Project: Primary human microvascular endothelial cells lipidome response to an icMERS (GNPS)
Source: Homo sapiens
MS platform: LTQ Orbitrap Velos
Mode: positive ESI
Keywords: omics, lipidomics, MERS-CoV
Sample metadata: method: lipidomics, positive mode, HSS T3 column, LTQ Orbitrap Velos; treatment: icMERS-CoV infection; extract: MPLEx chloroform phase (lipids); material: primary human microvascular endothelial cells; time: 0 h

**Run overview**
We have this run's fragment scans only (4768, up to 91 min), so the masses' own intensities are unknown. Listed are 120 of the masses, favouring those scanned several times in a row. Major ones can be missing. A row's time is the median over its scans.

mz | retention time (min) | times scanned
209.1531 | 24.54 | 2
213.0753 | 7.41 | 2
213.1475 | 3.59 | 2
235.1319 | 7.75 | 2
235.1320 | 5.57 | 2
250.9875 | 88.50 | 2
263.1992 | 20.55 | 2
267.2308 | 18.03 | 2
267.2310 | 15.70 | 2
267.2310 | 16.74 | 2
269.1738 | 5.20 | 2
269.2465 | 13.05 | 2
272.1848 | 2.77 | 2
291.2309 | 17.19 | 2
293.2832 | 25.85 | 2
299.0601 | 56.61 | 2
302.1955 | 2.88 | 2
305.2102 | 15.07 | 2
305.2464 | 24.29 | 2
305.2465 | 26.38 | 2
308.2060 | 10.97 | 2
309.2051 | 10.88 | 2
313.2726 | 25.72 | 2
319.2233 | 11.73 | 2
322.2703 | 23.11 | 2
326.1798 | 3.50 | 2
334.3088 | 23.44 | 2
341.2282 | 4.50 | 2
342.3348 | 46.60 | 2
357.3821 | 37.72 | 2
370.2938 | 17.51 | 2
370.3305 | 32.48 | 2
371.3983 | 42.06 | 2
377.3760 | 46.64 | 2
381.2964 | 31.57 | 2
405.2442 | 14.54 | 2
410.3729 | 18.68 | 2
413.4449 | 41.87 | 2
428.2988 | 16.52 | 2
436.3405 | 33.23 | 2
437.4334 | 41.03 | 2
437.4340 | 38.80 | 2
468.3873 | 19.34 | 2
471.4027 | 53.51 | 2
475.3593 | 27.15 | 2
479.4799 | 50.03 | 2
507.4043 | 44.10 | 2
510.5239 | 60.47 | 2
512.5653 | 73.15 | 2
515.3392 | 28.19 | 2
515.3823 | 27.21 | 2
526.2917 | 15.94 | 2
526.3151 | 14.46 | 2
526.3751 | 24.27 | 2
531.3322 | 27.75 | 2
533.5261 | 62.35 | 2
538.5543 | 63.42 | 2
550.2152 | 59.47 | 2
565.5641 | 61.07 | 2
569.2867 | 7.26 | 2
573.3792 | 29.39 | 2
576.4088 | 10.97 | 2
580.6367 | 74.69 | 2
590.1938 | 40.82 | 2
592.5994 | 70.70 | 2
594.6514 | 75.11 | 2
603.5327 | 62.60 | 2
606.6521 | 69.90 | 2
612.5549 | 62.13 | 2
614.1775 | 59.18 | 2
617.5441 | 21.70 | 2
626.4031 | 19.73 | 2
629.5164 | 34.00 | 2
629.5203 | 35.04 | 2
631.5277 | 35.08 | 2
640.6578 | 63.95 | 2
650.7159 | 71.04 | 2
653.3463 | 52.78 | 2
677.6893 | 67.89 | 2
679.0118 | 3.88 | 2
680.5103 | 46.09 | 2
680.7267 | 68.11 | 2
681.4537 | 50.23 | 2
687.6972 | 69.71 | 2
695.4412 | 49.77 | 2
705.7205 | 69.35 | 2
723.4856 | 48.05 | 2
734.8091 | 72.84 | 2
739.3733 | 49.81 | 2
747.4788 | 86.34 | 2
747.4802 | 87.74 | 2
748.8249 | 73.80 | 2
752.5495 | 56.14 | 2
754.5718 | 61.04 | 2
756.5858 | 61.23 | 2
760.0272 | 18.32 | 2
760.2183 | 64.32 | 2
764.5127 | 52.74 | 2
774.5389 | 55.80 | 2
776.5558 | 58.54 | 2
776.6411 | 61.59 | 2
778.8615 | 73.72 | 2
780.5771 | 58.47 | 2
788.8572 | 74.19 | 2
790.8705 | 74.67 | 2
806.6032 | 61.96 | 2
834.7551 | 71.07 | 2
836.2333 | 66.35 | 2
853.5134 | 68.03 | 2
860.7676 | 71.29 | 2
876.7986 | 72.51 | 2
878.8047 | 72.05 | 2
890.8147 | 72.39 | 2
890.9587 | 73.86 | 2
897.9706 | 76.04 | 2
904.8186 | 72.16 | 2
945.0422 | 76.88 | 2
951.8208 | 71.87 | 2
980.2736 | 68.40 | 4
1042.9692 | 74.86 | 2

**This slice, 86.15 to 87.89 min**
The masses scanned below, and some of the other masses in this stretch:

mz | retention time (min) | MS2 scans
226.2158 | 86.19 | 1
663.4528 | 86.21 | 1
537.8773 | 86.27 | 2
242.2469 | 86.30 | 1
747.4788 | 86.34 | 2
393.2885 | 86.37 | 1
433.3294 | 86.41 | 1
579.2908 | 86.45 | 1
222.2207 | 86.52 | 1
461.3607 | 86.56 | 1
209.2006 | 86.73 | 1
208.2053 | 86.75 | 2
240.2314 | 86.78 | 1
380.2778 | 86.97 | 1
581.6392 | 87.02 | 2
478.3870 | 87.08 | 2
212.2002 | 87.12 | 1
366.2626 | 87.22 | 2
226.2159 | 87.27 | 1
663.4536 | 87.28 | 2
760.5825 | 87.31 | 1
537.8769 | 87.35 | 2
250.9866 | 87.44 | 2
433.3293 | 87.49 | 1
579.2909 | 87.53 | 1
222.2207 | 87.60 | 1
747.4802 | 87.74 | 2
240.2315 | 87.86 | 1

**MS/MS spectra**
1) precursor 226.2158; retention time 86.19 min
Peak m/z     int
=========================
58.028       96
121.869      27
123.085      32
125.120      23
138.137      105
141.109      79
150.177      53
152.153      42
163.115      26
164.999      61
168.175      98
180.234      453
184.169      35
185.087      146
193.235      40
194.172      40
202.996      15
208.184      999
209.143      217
Tentative composition C14H28NO+. Another ion of the same compound would help confirm this.

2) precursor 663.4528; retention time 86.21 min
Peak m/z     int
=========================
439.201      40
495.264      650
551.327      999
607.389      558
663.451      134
Likely Tris(2,4-di-tert-butylphenyl)phosphate, CC(C)(C)c1ccc(OP(=O)(Oc2ccc(C(C)(C)C)cc2C(C)(C)C)Oc2ccc(C(C)(C)C)cc2C(C)(C)C)c(C(C)(C)C)c1 or a close isomer (C42H63O4P, [M+H]+).
Annotated peaks: 439.201: C26H32O4P+; 495.264: C30H40O4P+; 551.327: C34H48O4P+; 607.389: C38H56O4P+; 663.451: precursor
Chance of each structure for C42H63O4P [M+H]+: Tris(2,4-di-tert-butylphenyl)phosphate, CC(C)(C)c1ccc(OP(=O)(Oc2ccc(C(C)(C)C)cc2C(C)(C)C)Oc2ccc(C(C)(C)C)cc2C(C)(C)C)c(C(C)(C)C)c1, p=0.43; tris(3,5-ditert-butylphenyl) phosphate, CC(C)(C)c1cc(OP(=O)(Oc2cc(C(C)(C)C)cc(C(C)(C)C)c2)Oc2cc(C(C)(C)C)cc(C(C)(C)C)c2)cc(C(C)(C)C)c1, p=0.04; other, p=0.53

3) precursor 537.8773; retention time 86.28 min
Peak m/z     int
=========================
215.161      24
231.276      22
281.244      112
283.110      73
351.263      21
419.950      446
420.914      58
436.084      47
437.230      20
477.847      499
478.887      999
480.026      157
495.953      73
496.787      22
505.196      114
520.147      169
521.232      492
Likely inorganic or metal-containing ion. This scan alone may not settle the call.

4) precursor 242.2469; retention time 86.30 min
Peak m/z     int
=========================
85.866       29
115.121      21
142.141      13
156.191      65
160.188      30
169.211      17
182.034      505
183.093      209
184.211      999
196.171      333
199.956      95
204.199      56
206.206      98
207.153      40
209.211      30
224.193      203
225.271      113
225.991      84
Tentative composition C15H32NO+. This scan alone may not settle the call. Some main peaks are unassigned, so the spectrum may be mixed.

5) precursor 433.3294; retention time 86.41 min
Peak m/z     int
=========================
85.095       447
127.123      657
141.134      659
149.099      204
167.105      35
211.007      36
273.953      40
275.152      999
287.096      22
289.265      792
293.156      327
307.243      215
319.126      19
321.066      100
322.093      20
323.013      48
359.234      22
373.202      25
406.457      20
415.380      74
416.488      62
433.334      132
Tentative composition C27H45O4+. This scan alone may not settle the call. Some main peaks are unassigned, so the spectrum may be mixed.

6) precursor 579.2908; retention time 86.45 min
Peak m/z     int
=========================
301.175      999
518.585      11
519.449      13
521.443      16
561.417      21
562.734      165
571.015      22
Tentative composition C32H44NaO8+. This scan alone may not settle the call.

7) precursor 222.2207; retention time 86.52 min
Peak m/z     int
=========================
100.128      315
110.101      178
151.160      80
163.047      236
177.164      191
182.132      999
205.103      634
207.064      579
Tentative composition C15H28N+.

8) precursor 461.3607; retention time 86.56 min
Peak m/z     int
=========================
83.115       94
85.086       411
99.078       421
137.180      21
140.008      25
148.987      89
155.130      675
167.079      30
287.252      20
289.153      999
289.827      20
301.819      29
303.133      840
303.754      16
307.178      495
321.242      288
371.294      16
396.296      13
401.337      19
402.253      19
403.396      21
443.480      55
Ion formula C29H49O4+; adduct and structure open. Another ion of the same compound would help confirm this. Some main peaks are unassigned, so the spectrum may be mixed.

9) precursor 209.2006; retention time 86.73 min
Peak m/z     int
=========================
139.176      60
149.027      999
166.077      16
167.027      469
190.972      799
Likely siloxane background ion. This scan alone may not settle the call.

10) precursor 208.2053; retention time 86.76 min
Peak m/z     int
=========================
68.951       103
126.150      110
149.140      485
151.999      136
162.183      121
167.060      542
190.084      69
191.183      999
Tentative composition C14H26N+. Some main peaks are unassigned, so the spectrum may be mixed.

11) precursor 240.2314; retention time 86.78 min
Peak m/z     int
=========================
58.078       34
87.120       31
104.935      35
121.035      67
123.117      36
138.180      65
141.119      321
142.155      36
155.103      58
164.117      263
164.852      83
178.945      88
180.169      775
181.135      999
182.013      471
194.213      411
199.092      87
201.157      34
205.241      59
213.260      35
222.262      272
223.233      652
Tentative composition C15H30NO+. This scan alone may not settle the call. Some main peaks are unassigned, so the spectrum may be mixed.

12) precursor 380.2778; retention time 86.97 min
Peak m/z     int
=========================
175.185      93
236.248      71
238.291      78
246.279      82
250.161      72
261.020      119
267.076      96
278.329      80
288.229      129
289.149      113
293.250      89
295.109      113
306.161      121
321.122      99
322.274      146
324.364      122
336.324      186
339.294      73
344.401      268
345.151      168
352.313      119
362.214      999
Tentative composition C22H38NO4+.

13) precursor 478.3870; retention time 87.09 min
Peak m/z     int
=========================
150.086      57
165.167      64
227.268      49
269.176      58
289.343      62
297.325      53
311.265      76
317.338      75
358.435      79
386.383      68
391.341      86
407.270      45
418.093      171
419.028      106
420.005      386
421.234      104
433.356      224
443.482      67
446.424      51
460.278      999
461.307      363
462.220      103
Tentative composition C29H52NO4+. This scan alone may not settle the call.

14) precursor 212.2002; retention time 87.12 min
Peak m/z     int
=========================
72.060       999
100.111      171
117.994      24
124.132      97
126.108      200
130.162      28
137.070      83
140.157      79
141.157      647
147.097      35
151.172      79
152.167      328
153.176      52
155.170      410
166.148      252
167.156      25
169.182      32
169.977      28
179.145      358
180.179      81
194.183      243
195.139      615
By mass alone: 100.111 C6H14N+.

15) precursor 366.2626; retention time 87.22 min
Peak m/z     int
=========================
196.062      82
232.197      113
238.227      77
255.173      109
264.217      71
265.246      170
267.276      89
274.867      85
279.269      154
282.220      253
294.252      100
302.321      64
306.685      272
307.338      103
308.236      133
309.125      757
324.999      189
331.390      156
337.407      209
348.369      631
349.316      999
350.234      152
Tentative composition C21H36NO4+.

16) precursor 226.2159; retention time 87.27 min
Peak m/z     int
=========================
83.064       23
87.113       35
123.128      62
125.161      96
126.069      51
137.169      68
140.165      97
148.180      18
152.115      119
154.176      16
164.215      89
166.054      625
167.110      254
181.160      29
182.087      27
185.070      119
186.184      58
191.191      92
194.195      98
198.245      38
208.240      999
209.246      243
Tentative composition C14H28NO+. Another ion of the same compound would help confirm this. Some main peaks are unassigned, so the spectrum may be mixed.

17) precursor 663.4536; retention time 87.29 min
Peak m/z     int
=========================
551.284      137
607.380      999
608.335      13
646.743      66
Ion formula C42H64O4P+; adduct and structure open. This scan alone may not settle the call. Some main peaks are unassigned, so the spectrum may be mixed.

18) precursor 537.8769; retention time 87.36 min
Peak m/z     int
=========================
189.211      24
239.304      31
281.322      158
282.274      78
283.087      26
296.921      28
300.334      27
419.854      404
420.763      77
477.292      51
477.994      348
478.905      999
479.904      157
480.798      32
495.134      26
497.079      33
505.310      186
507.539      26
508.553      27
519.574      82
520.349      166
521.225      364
Likely inorganic or metal-containing ion. This scan alone may not settle the call.

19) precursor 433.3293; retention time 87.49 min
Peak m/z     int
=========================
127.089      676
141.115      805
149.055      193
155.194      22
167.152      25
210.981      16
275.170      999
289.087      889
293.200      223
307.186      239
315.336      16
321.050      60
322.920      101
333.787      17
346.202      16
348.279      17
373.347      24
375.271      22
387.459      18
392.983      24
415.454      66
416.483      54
Tentative composition C27H45O4+. This scan alone may not settle the call. Some main peaks are unassigned, so the spectrum may be mixed.

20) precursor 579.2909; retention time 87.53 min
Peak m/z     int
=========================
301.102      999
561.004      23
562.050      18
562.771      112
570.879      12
Tentative composition C32H44NaO8+. This scan alone may not settle the call.

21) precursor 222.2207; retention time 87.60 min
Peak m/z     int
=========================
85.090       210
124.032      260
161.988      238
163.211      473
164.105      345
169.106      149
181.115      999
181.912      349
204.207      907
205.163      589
Tentative composition C15H28N+.

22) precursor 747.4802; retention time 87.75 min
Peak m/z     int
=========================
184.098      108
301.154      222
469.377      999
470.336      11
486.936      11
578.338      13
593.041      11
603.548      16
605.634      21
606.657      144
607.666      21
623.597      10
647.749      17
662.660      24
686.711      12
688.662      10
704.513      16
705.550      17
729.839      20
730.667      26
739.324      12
Tentative composition C43H69N2NaO5P+.

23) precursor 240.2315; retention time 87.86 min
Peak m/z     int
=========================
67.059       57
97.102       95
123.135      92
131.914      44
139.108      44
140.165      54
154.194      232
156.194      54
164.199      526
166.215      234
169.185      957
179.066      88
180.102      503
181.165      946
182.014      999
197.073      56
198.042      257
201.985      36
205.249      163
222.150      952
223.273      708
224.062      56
Tentative composition C15H30NO+. This scan alone may not settle the call. Some main peaks are unassigned, so the spectrum may be mixed.

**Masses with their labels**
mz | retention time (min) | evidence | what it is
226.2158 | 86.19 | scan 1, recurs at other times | tentatively C14H28NO+ (perhaps background, or a peak's tail)
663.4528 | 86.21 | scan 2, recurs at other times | likely Tris(2,4-di-tert-butylphenyl)phosphate or an isomer, C42H63O4P [M+H]+, usually a lab contaminant (perhaps background, or a peak's tail)
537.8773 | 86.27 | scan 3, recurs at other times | probably an inorganic or metal-containing ion (perhaps background, or a peak's tail)
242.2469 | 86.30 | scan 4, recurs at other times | tentatively C15H32NO+ (the spectrum may be mixed) (perhaps background, or a peak's tail)
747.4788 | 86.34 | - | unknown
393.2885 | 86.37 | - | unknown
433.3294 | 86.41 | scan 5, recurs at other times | tentatively C27H45O4+ (the spectrum may be mixed) (perhaps background, or a peak's tail)
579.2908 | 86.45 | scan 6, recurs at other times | tentatively C32H44NaO8+ (perhaps background, or a peak's tail)
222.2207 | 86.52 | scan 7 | tentatively C15H28N+
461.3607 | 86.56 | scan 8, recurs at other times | probably C29H49O4+ (the spectrum may be mixed) (perhaps background, or a peak's tail)
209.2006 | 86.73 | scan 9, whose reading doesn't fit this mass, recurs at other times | unknown (perhaps background, or a peak's tail)
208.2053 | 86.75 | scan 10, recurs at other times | tentatively C14H26N+ (the spectrum may be mixed) (perhaps background, or a peak's tail)
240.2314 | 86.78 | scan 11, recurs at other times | tentatively C15H30NO+ (the spectrum may be mixed) (perhaps background, or a peak's tail)
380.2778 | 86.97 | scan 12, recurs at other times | tentatively C22H38NO4+ (perhaps background, or a peak's tail)
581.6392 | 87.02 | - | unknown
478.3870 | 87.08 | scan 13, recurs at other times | tentatively C29H52NO4+ (perhaps background, or a peak's tail)
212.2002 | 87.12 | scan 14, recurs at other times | unknown (perhaps background, or a peak's tail)
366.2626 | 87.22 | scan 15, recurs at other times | tentatively C21H36NO4+ (perhaps background, or a peak's tail)
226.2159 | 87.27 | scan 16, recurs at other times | tentatively C14H28NO+ (the spectrum may be mixed) (perhaps background, or a peak's tail)
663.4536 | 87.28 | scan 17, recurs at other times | probably C42H64O4P+ (the spectrum may be mixed) (perhaps background, or a peak's tail)
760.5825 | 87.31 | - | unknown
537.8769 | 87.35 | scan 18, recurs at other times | probably an inorganic or metal-containing ion (perhaps background, or a peak's tail)
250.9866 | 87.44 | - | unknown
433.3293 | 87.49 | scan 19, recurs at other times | tentatively C27H45O4+ (the spectrum may be mixed) (perhaps background, or a peak's tail)
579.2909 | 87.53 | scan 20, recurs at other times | tentatively C32H44NaO8+ (perhaps background, or a peak's tail)
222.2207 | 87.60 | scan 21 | tentatively C15H28N+
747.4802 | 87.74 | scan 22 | tentatively C43H69N2NaO5P+
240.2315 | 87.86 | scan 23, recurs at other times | tentatively C15H30NO+ (the spectrum may be mixed) (perhaps background, or a peak's tail)